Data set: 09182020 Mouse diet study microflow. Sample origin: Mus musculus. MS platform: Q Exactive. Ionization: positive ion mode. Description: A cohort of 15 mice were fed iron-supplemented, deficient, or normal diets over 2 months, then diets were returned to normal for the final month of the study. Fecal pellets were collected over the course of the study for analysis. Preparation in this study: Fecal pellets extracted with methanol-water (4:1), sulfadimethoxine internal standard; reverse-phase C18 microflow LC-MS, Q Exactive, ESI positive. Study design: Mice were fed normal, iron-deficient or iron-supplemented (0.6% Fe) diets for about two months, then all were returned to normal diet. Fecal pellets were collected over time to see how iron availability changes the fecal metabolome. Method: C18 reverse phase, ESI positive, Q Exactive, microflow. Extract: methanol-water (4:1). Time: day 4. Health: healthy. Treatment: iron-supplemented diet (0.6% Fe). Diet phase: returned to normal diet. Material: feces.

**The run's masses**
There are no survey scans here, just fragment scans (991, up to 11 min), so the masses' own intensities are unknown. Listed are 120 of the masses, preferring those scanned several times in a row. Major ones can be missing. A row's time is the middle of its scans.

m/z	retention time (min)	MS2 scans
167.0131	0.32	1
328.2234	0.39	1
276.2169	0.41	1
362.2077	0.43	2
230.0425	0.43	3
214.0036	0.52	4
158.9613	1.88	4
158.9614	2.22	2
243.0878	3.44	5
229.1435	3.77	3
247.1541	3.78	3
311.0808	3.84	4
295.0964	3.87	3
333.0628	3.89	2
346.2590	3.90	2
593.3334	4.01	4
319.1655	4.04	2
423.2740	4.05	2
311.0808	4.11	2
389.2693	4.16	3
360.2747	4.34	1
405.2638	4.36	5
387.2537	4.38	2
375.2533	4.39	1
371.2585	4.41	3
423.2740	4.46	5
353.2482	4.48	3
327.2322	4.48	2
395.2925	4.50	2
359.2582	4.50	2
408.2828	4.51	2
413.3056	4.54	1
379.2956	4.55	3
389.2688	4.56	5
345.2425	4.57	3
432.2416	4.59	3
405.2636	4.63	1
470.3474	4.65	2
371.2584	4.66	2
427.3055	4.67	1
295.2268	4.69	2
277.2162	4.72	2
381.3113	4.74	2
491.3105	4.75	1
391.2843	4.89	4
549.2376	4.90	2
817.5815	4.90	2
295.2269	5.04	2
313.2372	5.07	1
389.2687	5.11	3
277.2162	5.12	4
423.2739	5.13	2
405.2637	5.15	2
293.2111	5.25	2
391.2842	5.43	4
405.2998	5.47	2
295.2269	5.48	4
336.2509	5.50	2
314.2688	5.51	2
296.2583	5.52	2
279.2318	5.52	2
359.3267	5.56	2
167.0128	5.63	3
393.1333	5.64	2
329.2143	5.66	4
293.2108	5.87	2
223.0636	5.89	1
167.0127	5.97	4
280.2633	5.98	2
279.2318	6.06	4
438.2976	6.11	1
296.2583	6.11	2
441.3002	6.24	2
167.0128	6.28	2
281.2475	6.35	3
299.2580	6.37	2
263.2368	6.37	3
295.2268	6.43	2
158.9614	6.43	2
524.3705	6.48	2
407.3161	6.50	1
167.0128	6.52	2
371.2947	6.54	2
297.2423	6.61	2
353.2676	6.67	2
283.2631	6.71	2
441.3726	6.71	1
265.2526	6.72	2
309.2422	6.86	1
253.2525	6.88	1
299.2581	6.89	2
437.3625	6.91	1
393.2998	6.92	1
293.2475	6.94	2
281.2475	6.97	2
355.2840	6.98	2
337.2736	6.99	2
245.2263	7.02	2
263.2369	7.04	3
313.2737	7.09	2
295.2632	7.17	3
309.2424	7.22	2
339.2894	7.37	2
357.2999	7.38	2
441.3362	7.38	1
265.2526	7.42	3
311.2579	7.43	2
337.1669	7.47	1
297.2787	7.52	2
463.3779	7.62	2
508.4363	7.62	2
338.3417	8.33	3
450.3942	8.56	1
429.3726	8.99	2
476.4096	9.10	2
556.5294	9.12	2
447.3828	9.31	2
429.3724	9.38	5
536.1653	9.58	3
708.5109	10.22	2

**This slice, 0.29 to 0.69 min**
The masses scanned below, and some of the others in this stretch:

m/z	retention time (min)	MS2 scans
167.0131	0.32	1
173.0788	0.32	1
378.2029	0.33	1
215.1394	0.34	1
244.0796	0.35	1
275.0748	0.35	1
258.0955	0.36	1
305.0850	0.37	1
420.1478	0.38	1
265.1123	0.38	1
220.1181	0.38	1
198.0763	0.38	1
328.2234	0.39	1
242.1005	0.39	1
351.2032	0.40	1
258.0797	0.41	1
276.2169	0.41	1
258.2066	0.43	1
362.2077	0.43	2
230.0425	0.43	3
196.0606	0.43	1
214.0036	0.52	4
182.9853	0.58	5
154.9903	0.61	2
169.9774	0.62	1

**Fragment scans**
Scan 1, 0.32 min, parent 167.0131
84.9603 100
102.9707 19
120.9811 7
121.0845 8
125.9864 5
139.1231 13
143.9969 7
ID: Reads as inorganic or metal-containing ion.

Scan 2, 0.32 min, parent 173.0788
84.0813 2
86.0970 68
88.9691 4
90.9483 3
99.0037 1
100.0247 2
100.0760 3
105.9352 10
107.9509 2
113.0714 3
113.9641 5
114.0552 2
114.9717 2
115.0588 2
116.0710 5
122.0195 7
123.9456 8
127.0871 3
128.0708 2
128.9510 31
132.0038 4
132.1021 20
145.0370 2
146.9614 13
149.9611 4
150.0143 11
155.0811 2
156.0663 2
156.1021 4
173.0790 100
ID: Small ions: 116.0710 C5H10NO2+.

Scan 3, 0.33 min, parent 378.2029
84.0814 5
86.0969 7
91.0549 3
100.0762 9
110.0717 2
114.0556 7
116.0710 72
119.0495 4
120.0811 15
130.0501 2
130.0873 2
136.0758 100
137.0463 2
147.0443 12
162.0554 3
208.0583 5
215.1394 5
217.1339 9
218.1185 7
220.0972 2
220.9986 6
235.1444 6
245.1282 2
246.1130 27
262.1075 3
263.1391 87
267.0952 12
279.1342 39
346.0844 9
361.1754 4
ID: [M+H]+ of C19H27N3O5; a weak lead is Val-Tyr-Pro, CC(C)C(N)C(=O)NC(Cc1ccc(O)cc1)C(=O)N1CCCC1C(=O)O or something close to it. Likely class: Carboxylic acids and derivatives.
Peaks: 84.0814: C5H10N+; 86.0969: C5H12N+; 100.0762: C5H10NO+; 114.0556: C5H8NO2+; 116.0710: C5H10NO2+; 120.0811: C8H10N+; 136.0758: C8H10NO+; 147.0443: C9H7O2+; 215.1394: C10H19N2O3+ loss of C9H9NO2; 217.1339: C13H17N2O+ loss of C6H11NO4; 218.1185: C13H16NO2+ loss of C6H12N2O3; 235.1444: C13H19N2O2+ loss of C6H9NO3; 246.1130: C14H16NO3+ loss of C5H12N2O2; 263.1391: C14H19N2O3+ loss of C5H9NO2; 279.1342: C14H19N2O4+ loss of C5H9NO
Candidates for C19H27N3O5 [M+H]+, with the chance of each: Val-Tyr-Pro, CC(C)C(N)C(=O)NC(Cc1ccc(O)cc1)C(=O)N1CCCC1C(=O)O, p=0.13; NCCCCC(=O)NC(Cc1ccc(O)cc1)C(=O)N1CCCC1C(=O)O (in silico), p=0.11; Tyr-Val-Pro, CC(C)C(NC(=O)C(N)Cc1ccc(O)cc1)C(=O)N1CCCC1C(=O)O, p=0.07; something else, p=0.69

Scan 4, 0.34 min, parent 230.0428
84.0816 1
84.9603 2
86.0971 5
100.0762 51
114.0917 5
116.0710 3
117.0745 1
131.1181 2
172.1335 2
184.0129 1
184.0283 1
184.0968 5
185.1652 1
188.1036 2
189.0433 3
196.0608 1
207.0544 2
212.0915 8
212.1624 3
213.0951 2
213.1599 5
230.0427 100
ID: Small ions: 116.0710 C5H10NO2+.

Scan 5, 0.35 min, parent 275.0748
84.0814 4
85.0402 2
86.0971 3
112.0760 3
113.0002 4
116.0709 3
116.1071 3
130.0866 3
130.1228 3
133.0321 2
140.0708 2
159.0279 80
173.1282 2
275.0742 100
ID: [M+Na]+ of C10H12N4O4; best candidate, uncertain: Deoxyinosine, O=c1[nH]cnc2c1ncn2C1CC(O)C(CO)O1.
Peaks: 84.0814: C5H10N+ loss of C5H2N3NaO4; 159.0279: C5H4N4NaO+ loss of C5H8O3; 275.0742: precursor
Candidates for C10H12N4O4 [M+Na]+, with the chance of each: Deoxyinosine, O=c1[nH]cnc2c1ncn2C1CC(O)C(CO)O1, p=0.58; something else, p=0.42

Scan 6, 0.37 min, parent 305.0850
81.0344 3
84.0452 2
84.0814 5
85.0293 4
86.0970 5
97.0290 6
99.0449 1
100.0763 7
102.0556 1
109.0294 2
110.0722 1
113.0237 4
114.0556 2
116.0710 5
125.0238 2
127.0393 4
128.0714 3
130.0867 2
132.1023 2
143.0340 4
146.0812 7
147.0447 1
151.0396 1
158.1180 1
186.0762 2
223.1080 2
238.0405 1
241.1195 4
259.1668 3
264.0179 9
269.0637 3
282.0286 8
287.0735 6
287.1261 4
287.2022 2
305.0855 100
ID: Best ion formula, uncertain: C11H14N4NaO5+. The call may need more than this one scan.
Peaks: 81.0344: C5H5O+; 84.0452: C4H6NO+; 84.0814: C5H10N+; 85.0293: C4H5O2+; 86.0970: C5H12N+; 97.0290: C5H5O2+; 99.0449: C5H7O2+; 100.0763: C5H10NO+; 102.0556: C4H8NO2+; 109.0294: C6H5O2+ loss of C5H9N4NaO3; 110.0722: C5H8N3+ loss of C6H6NNaO5; 113.0237: C5H5O3+ loss of C6H9N4NaO2; 114.0556: C5H8NO2+ loss of C6H6N3NaO3; 116.0710: C5H10NO2+ loss of C6H4N3NaO3; 125.0238: C6H5O3+ loss of C5H9N4NaO2; 127.0393: C6H7O3+ loss of C5H7N4NaO2; 128.0714: C6H10NO2+ loss of C5H4N3NaO3; 130.0867: C6H12NO2+ loss of C5H2N3NaO3; 146.0812: C6H12NO3+ loss of C5H2N3NaO2; 147.0447: C9H7O2+ loss of C2H7N4NaO3; 151.0396: C8H7O3+ loss of C3H7N4NaO2; 186.0762: C8H12NO4+ loss of C3H2N3NaO; 305.0855: precursor

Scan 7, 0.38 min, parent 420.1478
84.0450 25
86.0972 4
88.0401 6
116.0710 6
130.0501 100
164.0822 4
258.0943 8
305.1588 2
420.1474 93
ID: Small ions: 130.0501 C5H8NO3+, 116.0710 C5H10NO2+, 84.0450 C4H6NO+. Possible markers: 84.0450 (glutamate or glutamine fragment).

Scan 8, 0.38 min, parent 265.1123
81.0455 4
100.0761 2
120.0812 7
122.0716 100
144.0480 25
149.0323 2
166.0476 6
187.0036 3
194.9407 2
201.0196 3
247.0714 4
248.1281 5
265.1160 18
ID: Ion formula C12H17N4OS+; adduct and structure open. Likely class: Diazines.
Peaks: 120.0812: C8H10N+ loss of C4H7N3OS; 122.0716: C6H8N3+ loss of C6H9NOS; 144.0480: C6H10NOS+ loss of C6H7N3

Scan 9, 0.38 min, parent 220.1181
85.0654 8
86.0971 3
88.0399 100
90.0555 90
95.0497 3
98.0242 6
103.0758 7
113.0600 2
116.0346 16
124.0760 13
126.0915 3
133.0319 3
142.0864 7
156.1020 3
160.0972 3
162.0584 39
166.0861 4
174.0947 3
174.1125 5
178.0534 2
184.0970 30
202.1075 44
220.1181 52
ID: [M+H]+ of C9H17NO5; best candidate, uncertain: pantothenic acid, CC(C)(CO)C(O)C(=O)NCCC(=O)O. Likely class: Organooxygen compounds.
Peaks: 85.0654: C5H9O+ loss of C4H9NO4; 88.0399: C3H6NO2+ loss of C6H12O3; 90.0555: C3H8NO2+ loss of C6H10O3; 98.0242: C4H4NO2+; 103.0758: C5H11O2+ loss of C4H7NO3; 116.0346: C4H6NO3+ loss of C5H12O2; 124.0760: C7H10NO+; 142.0864: C7H12NO2+ loss of C2H6O3; 174.1125: C8H16NO3+ loss of CH2O2; 184.0970: C9H14NO3+ loss of 2 H2O; 202.1075: C9H16NO4+ loss of H2O; 220.1181: precursor
Candidates for C9H17NO5 [M+H]+, with the chance of each: pantothenic acid, CC(C)(CO)C(O)C(=O)NCCC(=O)O, p=0.65; something else, p=0.35

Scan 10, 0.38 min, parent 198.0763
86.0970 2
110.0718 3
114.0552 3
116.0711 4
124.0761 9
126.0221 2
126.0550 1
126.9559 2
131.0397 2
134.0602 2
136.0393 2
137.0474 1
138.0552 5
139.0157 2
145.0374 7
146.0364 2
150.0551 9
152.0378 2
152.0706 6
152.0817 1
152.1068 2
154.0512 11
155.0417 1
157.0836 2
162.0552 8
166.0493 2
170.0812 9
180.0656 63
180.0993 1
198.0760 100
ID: Ion formula C9H12NO4+; adduct and structure open.
Peaks: 114.0552: C5H8NO2+ loss of C4H4O2; 116.0711: C5H10NO2+ loss of C4H2O2; 124.0761: C7H10NO+ loss of C2H2O3; 138.0552: C7H8NO2+ loss of C2H4O2; 150.0551: C8H8NO2+ loss of CH4O2; 152.0706: C8H10NO2+ loss of CH2O2; 154.0512: C7H8NO3+ loss of C2H4O; 162.0552: C9H8NO2+ loss of 2 H2O; 170.0812: C8H12NO3+ loss of CO; 180.0656: C9H10NO3+ loss of H2O; 198.0760: precursor

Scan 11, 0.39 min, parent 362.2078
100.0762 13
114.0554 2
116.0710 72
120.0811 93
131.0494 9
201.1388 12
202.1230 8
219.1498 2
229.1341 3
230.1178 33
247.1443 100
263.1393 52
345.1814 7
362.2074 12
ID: [M+H]+ of C19H27N3O4; a weak lead is Val-Phe-Pro, CC(C)C(N)C(=O)NC(Cc1ccccc1)C(=O)N1CCCC1C(=O)O or something close to it. Likely class: Carboxylic acids and derivatives.
Peaks: 100.0762: C5H10NO+; 116.0710: C5H10NO2+; 120.0811: C8H10N+; 131.0494: C9H7O+; 201.1388: C13H17N2+ loss of C6H11NO4; 202.1230: C13H16NO+ loss of C6H12N2O3; 230.1178: C14H16NO2+ loss of C5H12N2O2; 247.1443: C14H19N2O2+ loss of C5H9NO2; 263.1393: C14H19N2O3+ loss of C5H9NO; 345.1814: C19H25N2O4+ loss of NH3; 362.2074: precursor

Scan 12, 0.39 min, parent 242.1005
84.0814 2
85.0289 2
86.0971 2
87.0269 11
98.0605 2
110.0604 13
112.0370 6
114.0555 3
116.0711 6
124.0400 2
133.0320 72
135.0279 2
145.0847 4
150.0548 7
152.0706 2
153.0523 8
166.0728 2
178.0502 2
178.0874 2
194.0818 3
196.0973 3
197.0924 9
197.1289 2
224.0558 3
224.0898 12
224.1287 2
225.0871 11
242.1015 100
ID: Elutes with scan 9, and the two masses fit one molecule, C9H17NO5, as [M+H]+ there and [M+Na]+ here. That would make the ion C9H17NNaO5+.

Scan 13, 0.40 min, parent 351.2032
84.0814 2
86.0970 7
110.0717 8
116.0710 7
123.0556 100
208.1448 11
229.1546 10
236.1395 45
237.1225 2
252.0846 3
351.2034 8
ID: C17H27N4O4+; most likely C17H26N4O4 as [M+H]+. No structure assigned. Likely class: Carboxylic acids and derivatives.
Peaks: 86.0970: C5H12N+; 110.0717: C5H8N3+; 116.0710: C5H10NO2+; 123.0556: C6H7N2O+; 208.1448: C11H18N3O+ loss of C6H9NO3; 229.1546: C11H21N2O3+ loss of C6H6N2O; 236.1395: C12H18N3O2+ loss of C5H9NO2; 351.2034: precursor

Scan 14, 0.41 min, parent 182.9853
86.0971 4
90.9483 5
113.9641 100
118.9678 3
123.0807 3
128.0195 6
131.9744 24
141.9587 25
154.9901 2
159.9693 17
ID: Reads as inorganic or metal-containing ion.

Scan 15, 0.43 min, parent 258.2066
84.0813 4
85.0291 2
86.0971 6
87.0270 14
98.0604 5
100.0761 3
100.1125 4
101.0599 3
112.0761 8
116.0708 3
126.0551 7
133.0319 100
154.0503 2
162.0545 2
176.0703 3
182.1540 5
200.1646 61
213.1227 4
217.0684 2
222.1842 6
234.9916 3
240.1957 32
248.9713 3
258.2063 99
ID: Best ion formula, uncertain: C14H28NO3+.

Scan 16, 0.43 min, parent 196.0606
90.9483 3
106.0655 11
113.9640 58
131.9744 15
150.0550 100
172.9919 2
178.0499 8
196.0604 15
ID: [M+H]+ of C9H9NO4; best candidate, uncertain: 4-(carboxymethylamino)benzoic acid, O=C(O)CNc1ccc(C(=O)O)cc1.
Peaks: 106.0655: C7H8N+ loss of C2H2O4; 150.0550: C8H8NO2+ loss of CH2O2; 178.0499: C9H8NO3+ loss of H2O; 196.0604: precursor
Candidates for C9H9NO4 [M+H]+, with the chance of each: 4-(carboxymethylamino)benzoic acid, O=C(O)CNc1ccc(C(=O)O)cc1, p=0.54; O=C(O)CNc1ccccc1C(=O)O, p=0.06; something else, p=0.40

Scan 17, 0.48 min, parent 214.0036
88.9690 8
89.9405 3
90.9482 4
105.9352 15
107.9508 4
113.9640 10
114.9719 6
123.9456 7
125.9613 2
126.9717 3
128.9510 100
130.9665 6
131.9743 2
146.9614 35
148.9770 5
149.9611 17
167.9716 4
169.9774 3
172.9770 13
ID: Reads as inorganic or metal-containing ion.

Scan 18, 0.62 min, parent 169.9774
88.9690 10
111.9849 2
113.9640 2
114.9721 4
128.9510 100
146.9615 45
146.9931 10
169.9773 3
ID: Reads as inorganic or metal-containing ion.

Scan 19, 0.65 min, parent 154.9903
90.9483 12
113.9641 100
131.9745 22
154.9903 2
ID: Reads as inorganic or metal-containing ion.

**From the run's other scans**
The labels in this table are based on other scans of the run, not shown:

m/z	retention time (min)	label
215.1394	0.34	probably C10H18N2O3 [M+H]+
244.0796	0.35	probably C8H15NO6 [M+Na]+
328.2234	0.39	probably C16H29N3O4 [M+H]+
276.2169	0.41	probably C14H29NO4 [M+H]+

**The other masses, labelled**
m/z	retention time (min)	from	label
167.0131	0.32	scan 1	probably an inorganic or metal-containing ion
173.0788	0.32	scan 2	no label
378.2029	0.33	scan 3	tentatively Val-Tyr-Pro or an isomer, C19H27N3O5 [M+H]+
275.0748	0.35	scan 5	tentatively Deoxyinosine, C10H12N4O4 [M+Na]+
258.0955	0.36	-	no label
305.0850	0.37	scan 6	tentatively C11H14N4NaO5+
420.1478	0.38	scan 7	no label
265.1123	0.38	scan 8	C12H17N4OS+
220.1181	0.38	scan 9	tentatively pantothenic acid, C9H17NO5 [M+H]+
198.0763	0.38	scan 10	C9H12NO4+
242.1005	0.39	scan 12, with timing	probably [M+Na]+ of the molecule that gives 220.1181 (tentatively pantothenic acid)
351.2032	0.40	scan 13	probably C17H26N4O4 [M+H]+
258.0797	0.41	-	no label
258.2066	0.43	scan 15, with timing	probably [M+H-H2O]+ of the molecule that gives 276.2169 (C14H29NO4)
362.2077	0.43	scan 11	tentatively Val-Phe-Pro or an isomer, C19H27N3O4 [M+H]+
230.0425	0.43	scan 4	no label
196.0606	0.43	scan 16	tentatively 4-(carboxymethylamino)benzoic acid, C9H9NO4 [M+H]+
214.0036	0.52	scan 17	probably an inorganic or metal-containing ion
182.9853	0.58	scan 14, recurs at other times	probably an inorganic or metal-containing ion (perhaps background, or a peak's tail)
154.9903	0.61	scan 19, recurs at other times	probably an inorganic or metal-containing ion (perhaps background, or a peak's tail)
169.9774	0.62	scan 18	probably an inorganic or metal-containing ion

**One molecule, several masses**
- At 0.38 min, 2 masses probably come from one molecule, tentatively pantothenic acid (C9H17NO5): 220.1181 [M+H]+ and 242.1005 [M+Na]+.
- At 0.41 min, 2 masses probably come from one molecule, C14H29NO4: 276.2169 [M+H]+ and 258.2066 [M+H-H2O]+.